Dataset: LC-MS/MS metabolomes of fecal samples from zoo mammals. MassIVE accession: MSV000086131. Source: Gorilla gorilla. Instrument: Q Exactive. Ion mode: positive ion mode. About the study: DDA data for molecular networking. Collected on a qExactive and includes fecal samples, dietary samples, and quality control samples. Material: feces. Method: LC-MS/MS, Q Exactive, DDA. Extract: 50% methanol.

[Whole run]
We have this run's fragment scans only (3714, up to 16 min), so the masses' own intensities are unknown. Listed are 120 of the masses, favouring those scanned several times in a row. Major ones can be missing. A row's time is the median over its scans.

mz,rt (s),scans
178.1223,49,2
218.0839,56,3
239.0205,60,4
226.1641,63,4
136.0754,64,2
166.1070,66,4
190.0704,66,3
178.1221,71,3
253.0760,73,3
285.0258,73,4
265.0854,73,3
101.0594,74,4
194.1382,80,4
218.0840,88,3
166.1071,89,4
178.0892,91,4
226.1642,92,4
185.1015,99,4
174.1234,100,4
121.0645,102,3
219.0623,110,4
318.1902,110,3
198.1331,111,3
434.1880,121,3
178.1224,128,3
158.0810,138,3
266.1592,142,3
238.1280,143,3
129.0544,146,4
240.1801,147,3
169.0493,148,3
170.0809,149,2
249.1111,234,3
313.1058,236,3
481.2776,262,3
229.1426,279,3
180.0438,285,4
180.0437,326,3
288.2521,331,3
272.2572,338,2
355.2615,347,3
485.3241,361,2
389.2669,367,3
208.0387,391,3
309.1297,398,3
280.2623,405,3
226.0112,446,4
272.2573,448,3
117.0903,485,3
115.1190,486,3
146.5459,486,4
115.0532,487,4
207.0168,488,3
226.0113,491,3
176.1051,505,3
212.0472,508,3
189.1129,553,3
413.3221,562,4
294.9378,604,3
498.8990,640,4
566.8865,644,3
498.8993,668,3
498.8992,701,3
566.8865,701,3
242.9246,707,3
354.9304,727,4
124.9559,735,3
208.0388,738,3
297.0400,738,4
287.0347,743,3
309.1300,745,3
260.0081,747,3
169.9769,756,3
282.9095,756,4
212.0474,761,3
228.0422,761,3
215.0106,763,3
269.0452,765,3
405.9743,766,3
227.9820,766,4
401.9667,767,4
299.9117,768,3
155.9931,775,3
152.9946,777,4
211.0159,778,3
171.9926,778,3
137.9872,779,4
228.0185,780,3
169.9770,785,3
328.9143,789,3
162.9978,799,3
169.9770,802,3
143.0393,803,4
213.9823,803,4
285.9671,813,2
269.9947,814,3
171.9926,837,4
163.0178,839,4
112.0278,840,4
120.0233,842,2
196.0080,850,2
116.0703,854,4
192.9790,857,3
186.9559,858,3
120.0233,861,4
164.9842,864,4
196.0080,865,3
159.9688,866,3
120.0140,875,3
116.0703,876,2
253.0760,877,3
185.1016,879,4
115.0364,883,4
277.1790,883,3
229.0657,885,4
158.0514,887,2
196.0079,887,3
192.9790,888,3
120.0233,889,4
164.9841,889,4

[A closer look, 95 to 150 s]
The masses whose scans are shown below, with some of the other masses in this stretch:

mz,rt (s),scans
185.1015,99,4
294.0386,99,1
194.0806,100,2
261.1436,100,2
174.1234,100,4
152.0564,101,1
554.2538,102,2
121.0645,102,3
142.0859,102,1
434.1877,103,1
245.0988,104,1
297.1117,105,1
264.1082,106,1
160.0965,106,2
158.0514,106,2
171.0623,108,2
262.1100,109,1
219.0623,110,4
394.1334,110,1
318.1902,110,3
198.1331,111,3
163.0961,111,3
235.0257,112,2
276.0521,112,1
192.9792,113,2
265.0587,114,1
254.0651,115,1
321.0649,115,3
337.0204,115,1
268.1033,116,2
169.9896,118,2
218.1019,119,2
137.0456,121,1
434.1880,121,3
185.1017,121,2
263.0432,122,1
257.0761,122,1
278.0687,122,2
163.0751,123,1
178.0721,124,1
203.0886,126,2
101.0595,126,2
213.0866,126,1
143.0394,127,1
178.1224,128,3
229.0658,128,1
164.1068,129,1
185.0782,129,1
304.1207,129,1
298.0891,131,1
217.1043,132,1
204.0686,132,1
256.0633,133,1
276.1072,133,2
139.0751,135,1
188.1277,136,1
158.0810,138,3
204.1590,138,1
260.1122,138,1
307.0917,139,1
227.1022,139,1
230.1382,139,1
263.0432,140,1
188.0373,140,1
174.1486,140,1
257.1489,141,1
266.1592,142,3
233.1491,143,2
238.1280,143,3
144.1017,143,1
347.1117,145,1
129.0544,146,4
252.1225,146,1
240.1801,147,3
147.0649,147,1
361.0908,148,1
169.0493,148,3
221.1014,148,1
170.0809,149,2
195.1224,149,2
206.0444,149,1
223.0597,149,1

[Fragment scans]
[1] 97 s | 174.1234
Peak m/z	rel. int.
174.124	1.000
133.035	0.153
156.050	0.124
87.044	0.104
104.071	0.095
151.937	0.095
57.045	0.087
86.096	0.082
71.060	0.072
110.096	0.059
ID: C7H16N3O2+; most likely C7H15N3O2 as [M+H]+. No structure assigned.

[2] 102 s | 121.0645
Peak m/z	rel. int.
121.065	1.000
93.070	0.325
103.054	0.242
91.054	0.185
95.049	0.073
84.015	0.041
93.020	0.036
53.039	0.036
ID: Composition C8H9O+; not identified further. Confidence 1.00.
Peak formulas, by exact mass:
- 53.039 C4H5+
- 91.054 C7H7+
- 93.070 C7H9+
- 95.049 C6H7O+
- 103.054 C8H7+
- 121.065 precursor

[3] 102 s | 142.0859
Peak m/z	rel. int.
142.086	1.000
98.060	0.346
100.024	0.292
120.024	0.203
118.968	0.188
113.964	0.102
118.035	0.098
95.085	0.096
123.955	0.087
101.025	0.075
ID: Ion formula probably C7H12NO2+.

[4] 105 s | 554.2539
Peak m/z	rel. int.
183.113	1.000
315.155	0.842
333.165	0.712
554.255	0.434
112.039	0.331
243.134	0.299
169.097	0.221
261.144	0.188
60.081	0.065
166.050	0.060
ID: Formula candidates: C22H40N3O13+, score 0.32. By mass alone: 169.097 C8H13N2O2+, 112.039 C5H6NO2+, 60.081 C3H10N+.

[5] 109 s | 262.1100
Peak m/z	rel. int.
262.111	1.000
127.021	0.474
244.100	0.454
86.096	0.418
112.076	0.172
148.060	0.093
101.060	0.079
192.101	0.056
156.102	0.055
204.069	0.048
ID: Composition C11H20NO4S+; not identified further. A better scan would help confirm this. Confidence 0.92.
Peak formulas, by exact mass:
- 86.096 C5H12N+
- 101.060 C5H9O2+
- 112.076 C6H10NO+
- 127.021 C6H7OS+
- 148.060 C5H10NO4+
- 156.102 C8H14NO2+
- 192.101 C11H14NO2+
- 204.069 C8H14NO3S+
- 244.100 C11H18NO3S+
- 262.111 precursor

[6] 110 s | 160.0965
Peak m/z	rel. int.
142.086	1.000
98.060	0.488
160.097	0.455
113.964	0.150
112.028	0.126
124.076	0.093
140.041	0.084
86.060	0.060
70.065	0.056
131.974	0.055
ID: C7H14NO3+; most likely C7H13NO3 as [M+H]+. No structure assigned. Confidence 0.97.
Possible structures for C7H13NO3 [M+H]+ (probability):
- 17% 1-(2,3-dihydroxypropyl)pyrrolidin-2-one, O=C1CCCN1CC(O)CO (in silico)
- 83% something else
Peak formulas, by exact mass:
- 70.065 C4H8N+
- 86.060 C4H8NO+
- 98.060 C5H8NO+
- 124.076 C7H10NO+
- 142.086 C7H12NO2+
- 160.097 precursor

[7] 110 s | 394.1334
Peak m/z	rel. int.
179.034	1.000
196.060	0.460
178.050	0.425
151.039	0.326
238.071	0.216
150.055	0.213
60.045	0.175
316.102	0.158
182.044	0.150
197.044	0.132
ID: Composition C15H24NO11+; not identified further. Confidence 1.00.
Peak formulas, by exact mass:
- 60.045 C2H6NO+
- 150.055 C8H8NO2+
- 151.039 C8H7O3+
- 178.050 C9H8NO3+
- 179.034 C9H7O4+
- 182.044 C8H8NO4+
- 196.060 C9H10NO4+
- 197.044 C9H9O5+
- 316.102 C13H18NO8+

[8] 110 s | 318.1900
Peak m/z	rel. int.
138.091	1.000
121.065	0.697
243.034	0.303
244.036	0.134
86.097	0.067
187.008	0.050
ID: Ion formula probably C15H28NO6+. This spectrum alone may not be enough to confirm it. Confidence 0.73.
Peak formulas, by exact mass:
- 121.065 C8H9O+

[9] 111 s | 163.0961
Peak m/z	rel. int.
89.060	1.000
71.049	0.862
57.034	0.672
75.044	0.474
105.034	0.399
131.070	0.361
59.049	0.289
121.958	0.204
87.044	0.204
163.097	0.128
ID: C7H15O4+; most likely C7H14O4 as [M+H]+. No structure assigned. Confidence 0.81.
Peak formulas, by exact mass:
- 57.034 C3H5O+
- 59.049 C3H7O+
- 71.049 C4H7O+
- 75.044 C3H7O2+
- 87.044 C4H7O2+
- 89.060 C4H9O2+
- 131.070 C6H11O3+
- 163.097 precursor

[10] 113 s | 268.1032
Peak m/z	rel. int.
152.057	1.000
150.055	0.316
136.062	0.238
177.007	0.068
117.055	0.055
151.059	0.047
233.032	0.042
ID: Tentatively 2'-Deoxyguanosine, N=c1nc(O)c2ncn(C3CC(O)C(CO)O3)c2[nH]1 or a related isomer (C10H13N5O4, [M+H]+). Confidence 0.54.
Possible structures for C10H13N5O4 [M+H]+ (probability):
- 38% 2'-Deoxyguanosine, N=c1nc(O)c2ncn(C3CC(O)C(CO)O3)c2[nH]1
- 62% something else
Peak formulas, by exact mass:
- 117.055 C5H9O3+
- 136.062 C5H6N5+
- 150.055 C8H8NO2+
- 152.057 C5H6N5O+

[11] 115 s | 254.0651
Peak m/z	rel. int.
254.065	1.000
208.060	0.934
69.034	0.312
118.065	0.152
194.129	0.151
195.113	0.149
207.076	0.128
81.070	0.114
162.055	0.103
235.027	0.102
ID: C11H12NO6+; most likely C11H11NO6 as [M+H]+. No structure assigned. Confidence 0.80.
Peak formulas, by exact mass:
- 69.034 C4H5O+
- 81.070 C6H9+
- 118.065 C8H8N+
- 162.055 C9H8NO2+
- 208.060 C10H10NO4+
- 254.065 precursor

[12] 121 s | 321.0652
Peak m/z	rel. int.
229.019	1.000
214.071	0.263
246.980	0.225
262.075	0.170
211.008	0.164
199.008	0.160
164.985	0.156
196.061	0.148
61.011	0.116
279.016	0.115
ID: Likely iron adduct ion: FeC15H18N2ONa+. A better scan would help confirm this. Confidence 0.71.

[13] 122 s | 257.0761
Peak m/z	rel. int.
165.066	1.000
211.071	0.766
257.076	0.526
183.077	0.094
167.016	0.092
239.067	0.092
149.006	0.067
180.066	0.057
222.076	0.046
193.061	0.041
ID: C10H13N2O6+; most likely C10H12N2O6 as [M+H]+. No structure assigned. Confidence 0.90.
Peak formulas, by exact mass:
- 165.066 C8H9N2O2+
- 180.066 C9H10NO3+
- 183.077 C8H11N2O3+
- 193.061 C9H9N2O3+
- 211.071 C9H11N2O4+
- 239.067 C10H11N2O5+
- 257.076 precursor

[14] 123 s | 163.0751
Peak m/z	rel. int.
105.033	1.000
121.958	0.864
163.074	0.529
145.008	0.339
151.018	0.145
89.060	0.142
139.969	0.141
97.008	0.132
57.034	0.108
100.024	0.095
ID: C10H11O2+; most likely C10H10O2 as [M+H]+. No structure assigned.

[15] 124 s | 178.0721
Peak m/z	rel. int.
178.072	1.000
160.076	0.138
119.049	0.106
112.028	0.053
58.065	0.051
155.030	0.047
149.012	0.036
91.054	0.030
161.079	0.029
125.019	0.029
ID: Ion formula probably C7H8N5O+. This ion alone may not settle the call.

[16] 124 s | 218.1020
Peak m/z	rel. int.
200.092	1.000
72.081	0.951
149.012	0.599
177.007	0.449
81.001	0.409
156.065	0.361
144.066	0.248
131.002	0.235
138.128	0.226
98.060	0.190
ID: C9H16NO5+; most likely C9H15NO5 as [M+H]+. No structure assigned. Confidence 0.86.
Peak formulas, by exact mass:
- 72.081 C4H10N+
- 98.060 C5H8NO+
- 144.066 C6H10NO3+
- 156.065 C7H10NO3+
- 200.092 C9H14NO4+

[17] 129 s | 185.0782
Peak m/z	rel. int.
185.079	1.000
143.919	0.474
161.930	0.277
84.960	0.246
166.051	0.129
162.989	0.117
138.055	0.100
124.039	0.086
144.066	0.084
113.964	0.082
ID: Ion formula probably C7H14NaO4+.

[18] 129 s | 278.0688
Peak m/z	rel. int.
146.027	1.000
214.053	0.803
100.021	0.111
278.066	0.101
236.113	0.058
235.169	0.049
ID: Formula candidates: C10H16NO6S+, score 0.71. If right, neutral C10H15NO6S, [M+H]+. If C10H16NO6S+: fragments: 214.053 C9H12NO3S+, 146.027 C5H8NO2S+, 100.021 C4H6NS+. Neutral losses: CH2O2 + H2O to 214.053, C5H8O4 to 146.027.

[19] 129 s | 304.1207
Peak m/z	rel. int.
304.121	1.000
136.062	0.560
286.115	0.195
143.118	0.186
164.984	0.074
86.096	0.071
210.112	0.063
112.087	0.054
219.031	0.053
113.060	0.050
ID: By mass alone: 136.062 C5H6N5+, 113.060 C6H9O2+, 112.087 C5H10N3+, 86.096 C5H12N+.

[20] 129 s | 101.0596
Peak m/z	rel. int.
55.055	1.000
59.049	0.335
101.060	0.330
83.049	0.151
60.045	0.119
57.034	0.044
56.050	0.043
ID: Composition C5H9O2+; not identified further. Confidence 1.00.
Peak formulas, by exact mass:
- 55.055 C4H7+
- 57.034 C3H5O+
- 59.049 C3H7O+
- 83.049 C5H7O+
- 101.060 precursor

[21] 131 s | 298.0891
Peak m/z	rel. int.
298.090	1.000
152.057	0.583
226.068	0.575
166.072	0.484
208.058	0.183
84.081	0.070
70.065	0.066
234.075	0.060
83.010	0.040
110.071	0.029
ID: C11H17NNaO7+; most likely C11H17NO7 as [M+Na]+. No structure assigned.

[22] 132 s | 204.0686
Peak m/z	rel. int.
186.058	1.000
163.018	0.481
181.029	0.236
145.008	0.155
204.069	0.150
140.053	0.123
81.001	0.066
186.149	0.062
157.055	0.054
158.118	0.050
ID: Neutral losses: H2O to 186.058, CH2O2 + H2O to 140.053.

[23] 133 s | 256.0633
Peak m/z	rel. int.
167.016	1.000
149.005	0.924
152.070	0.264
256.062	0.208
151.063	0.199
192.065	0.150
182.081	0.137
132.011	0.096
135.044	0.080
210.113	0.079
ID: Composition C11H14NO4S+; not identified further. Confidence 0.98.
Peak formulas, by exact mass:
- 132.011 C4H6NO2S+
- 135.044 C8H7O2+
- 149.005 C8H5OS+
- 151.063 C8H9NO2+•
- 152.070 C8H10NO2+
- 167.016 C8H7O2S+
- 182.081 C9H12NO3+
- 192.065 C10H10NO3+
- 256.062 precursor

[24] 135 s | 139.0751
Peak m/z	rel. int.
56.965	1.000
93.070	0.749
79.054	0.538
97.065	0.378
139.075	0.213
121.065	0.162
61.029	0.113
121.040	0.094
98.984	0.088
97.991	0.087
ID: Composition C8H11O2+; not identified further. Confidence 0.99.
Peak formulas, by exact mass:
- 61.029 C2H5O2+
- 79.054 C6H7+
- 93.070 C7H9+
- 97.065 C6H9O+
- 121.065 C8H9O+
- 139.075 precursor

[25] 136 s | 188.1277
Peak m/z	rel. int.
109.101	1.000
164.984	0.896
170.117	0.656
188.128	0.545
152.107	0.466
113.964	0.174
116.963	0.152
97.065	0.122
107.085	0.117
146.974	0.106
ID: Composition C9H18NO3+; not identified further. Confidence 0.90.
Possible structures for C9H17NO3 [M+H]+ (probability):
- 15% 8-amino-7-oxononanoic acid, CC(N)C(=O)CCCCCC(=O)O
- 85% something else
Peak formulas, by exact mass:
- 97.065 C6H9O+
- 107.085 C8H11+
- 109.101 C8H13+
- 152.107 C9H14NO+
- 170.117 C9H16NO2+
- 188.128 precursor

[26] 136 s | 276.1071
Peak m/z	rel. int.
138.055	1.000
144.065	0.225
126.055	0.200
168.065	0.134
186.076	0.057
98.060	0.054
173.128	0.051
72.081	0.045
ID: Appears at about the same time as scan 21, and together they fit one molecule, C11H17NO7, as [M+Na]+ there and [M+H]+ here. Without that clue: [M+H-H2O]+ of C11H19NO8, probably N-Acetylmuramic Acid, CC(=O)NC1C(O)OC(CO)C(O)C1OC(C)C(=O)O. Confidence 0.76.
Possible structures (probability):
- 76% N-Acetylmuramic Acid, CC(=O)NC1C(O)OC(CO)C(O)C1OC(C)C(=O)O as [M+H-H2O]+
- 13% CC(O)=NC1C2OCC(O2)C(O)C1OC(C)C(=O)O as [M+H]+
- 11% something else
Peak formulas, by exact mass:
- 72.081 C4H10N+
- 98.060 C5H8NO+
- 126.055 C6H8NO2+
- 138.055 C7H8NO2+
- 144.065 C6H10NO3+
- 168.065 C8H10NO3+
- 186.076 C8H12NO4+

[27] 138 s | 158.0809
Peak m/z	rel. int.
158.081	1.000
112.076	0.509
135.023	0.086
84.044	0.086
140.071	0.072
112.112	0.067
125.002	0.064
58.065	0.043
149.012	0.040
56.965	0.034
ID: Composition C7H12NO3+; not identified further. Confidence 1.00.
Possible structures (probability):
- 10% 2-(ethylamino)pentanedioic acid, CCNC(CCC(=O)O)C(=O)O as [M+H-H2O]+
- 6% 1-ethyl-5-oxopyrrolidine-2-carboxylic acid, CCN1C(=O)CCC1C(=O)O as [M+H]+
- 84% something else
Peak formulas, by exact mass:
- 58.065 C3H8N+
- 84.044 C4H6NO+
- 112.076 C6H10NO+
- 140.071 C7H10NO2+
- 158.081 precursor

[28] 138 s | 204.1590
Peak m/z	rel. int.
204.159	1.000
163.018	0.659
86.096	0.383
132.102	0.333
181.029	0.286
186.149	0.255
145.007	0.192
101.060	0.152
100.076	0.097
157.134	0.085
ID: C10H22NO3+; most likely C10H21NO3 as [M+H]+. No structure assigned. Confidence 0.90.
Possible structures for C10H21NO3 [M+H]+ (probability):
- 36% 2-(3-hydroxybutan-2-ylamino)-4-methylpentanoic acid, CC(C)CC(NC(C)C(C)O)C(=O)O
- 5% CCC(C)C(NC(C)C(C)O)C(=O)O (in silico)
- 59% something else
Peak formulas, by exact mass:
- 86.096 C5H12N+
- 100.076 C5H10NO+
- 101.060 C5H9O2+
- 132.102 C6H14NO2+
- 186.149 C10H20NO2+
- 204.159 precursor

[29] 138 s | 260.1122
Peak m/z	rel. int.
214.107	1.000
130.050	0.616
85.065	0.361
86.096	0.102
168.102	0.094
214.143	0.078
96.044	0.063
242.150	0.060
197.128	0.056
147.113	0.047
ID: C11H18NO6+; most likely C11H17NO6 as [M+H]+. No structure assigned. Confidence 0.91.
Peak formulas, by exact mass:
- 85.065 C5H9O+
- 86.096 C5H12N+
- 96.044 C5H6NO+
- 130.050 C5H8NO3+
- 168.102 C9H14NO2+
- 214.107 C10H16NO4+

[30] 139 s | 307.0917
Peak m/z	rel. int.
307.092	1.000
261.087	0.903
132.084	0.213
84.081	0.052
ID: Ion formula probably C14H15N2O6+. Confidence 0.65.
Possible structures for C14H14N2O6 [M+H]+ (probability):
- 13% O=C(O)C(Cc1c[nH]c2ccccc12)NC(=O)C(O)C(=O)O (in silico)
- 87% something else
Peak formulas, by exact mass:
- 84.081 C5H10N+
- 261.087 C13H13N2O4+
- 307.092 precursor

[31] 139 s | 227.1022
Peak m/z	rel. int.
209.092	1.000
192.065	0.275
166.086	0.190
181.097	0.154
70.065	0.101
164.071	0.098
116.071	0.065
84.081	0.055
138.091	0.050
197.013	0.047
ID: C10H15N2O4+; most likely C10H14N2O4 as [M+H]+. No structure assigned. Confidence 0.86.
Peak formulas, by exact mass:
- 70.065 C4H8N+
- 84.081 C5H10N+
- 116.071 C5H10NO2+
- 138.091 C8H12NO+
- 164.071 C9H10NO2+
- 166.086 C9H12NO2+
- 181.097 C9H13N2O2+
- 192.065 C10H10NO3+
- 209.092 C10H13N2O3+

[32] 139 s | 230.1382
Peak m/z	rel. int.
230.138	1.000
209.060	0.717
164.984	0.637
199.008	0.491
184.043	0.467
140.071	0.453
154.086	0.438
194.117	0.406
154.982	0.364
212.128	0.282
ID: Ion formula probably C11H20NO4+. A better scan would help confirm this. Some main peaks are unassigned, so the spectrum may be mixed.

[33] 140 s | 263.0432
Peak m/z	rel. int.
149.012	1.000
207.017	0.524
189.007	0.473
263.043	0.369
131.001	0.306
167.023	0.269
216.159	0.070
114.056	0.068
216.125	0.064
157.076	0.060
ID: Reads as metal adduct ion. Confidence 0.53.

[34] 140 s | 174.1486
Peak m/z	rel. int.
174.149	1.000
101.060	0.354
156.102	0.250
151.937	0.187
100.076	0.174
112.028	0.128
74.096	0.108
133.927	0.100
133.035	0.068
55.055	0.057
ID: C9H20NO2+; most likely C9H19NO2 as [M+H]+. No structure assigned. Confidence 0.94.
Peak formulas, by exact mass:
- 55.055 C4H7+
- 74.096 C4H12N+
- 100.076 C5H10NO+
- 101.060 C5H9O2+
- 174.149 precursor

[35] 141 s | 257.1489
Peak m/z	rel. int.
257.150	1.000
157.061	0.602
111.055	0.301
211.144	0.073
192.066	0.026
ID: Ion formula probably C12H21N2O4+. Confidence 0.79.
Peak formulas, by exact mass:
- 111.055 C5H7N2O+
- 157.061 C6H9N2O3+
- 211.144 C11H19N2O2+
- 257.150 precursor

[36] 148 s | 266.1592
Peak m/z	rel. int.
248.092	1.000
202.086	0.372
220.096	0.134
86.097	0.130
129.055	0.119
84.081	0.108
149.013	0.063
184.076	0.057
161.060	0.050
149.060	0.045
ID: Ion formula probably C11H24NO6+. This ion alone may not settle the call. Some main peaks are unassigned, so the spectrum may be mixed.

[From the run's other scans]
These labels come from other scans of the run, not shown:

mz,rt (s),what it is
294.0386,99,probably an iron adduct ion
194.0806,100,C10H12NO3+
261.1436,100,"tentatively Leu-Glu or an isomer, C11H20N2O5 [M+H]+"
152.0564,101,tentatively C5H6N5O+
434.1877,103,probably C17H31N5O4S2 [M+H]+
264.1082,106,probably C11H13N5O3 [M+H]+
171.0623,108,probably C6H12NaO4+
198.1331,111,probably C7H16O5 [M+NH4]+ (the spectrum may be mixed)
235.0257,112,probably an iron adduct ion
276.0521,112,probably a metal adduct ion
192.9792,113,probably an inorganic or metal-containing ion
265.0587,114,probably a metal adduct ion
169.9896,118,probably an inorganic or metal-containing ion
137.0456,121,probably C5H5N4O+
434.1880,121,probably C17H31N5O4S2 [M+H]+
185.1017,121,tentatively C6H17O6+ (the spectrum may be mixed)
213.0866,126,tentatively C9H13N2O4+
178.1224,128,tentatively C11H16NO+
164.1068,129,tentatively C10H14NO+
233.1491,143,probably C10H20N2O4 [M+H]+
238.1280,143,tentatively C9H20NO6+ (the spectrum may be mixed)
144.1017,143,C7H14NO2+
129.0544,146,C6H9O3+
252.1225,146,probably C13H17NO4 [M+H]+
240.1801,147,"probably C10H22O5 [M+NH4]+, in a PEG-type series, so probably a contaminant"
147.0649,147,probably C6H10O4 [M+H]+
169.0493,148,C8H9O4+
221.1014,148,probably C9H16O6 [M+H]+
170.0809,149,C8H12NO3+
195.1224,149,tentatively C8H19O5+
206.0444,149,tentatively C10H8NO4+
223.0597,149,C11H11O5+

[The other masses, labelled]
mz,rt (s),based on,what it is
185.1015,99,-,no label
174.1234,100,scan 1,probably C7H15N3O2 [M+H]+
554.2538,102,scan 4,no label
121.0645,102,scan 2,C8H9O+
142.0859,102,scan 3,tentatively C7H12NO2+
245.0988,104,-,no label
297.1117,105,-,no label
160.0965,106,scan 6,probably C7H13NO3 [M+H]+
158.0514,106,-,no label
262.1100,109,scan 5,probably C11H20NO4S+
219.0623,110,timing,probably [M+K]+ of the molecule that gives 198.1331 (C7H16O5)
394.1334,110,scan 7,C15H24NO11+
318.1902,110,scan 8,tentatively C15H28NO6+
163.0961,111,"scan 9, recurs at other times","probably C7H14O4 [M+H]+ (perhaps background, or a peak's tail)"
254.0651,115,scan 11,probably C11H11NO6 [M+H]+
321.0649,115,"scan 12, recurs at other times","probably an iron adduct ion (perhaps background, or a peak's tail)"
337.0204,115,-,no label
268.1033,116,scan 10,"tentatively 2'-Deoxyguanosine or an isomer, C10H13N5O4 [M+H]+"
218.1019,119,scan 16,probably C9H15NO5 [M+H]+
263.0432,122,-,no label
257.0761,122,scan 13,probably C10H12N2O6 [M+H]+
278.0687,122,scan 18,no label
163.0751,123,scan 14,probably C10H10O2 [M+H]+
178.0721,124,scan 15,tentatively C7H8N5O+
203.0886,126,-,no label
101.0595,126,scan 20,C5H9O2+
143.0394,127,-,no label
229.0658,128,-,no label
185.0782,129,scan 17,tentatively C7H14NaO4+
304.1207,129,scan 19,no label
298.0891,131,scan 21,probably C11H17NO7 [M+Na]+
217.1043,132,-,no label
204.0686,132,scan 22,no label
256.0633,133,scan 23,C11H14NO4S+
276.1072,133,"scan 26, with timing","likely N-Acetylmuramic Acid, C11H19NO8 [M+H-H2O]+, though it may just be [M+H]+ of the molecule that gives 298.0891 (C11H17NO7)"
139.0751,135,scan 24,C8H11O2+
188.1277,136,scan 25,C9H18NO3+
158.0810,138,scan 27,C7H12NO3+
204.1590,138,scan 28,probably C10H21NO3 [M+H]+
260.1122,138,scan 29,probably C11H17NO6 [M+H]+
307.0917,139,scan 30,tentatively C14H15N2O6+
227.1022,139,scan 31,probably C10H14N2O4 [M+H]+
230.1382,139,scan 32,tentatively C11H20NO4+ (the spectrum may be mixed)
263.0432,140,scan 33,probably a metal adduct ion
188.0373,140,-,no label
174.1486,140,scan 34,probably C9H19NO2 [M+H]+
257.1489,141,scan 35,tentatively C12H21N2O4+
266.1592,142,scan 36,tentatively C11H24NO6+ (the spectrum may be mixed)
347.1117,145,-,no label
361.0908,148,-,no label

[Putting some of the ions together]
- At 111 s, 2 masses probably come from one molecule, C7H16O5: 198.1331 [M+NH4]+ and 219.0623 [M+K]+.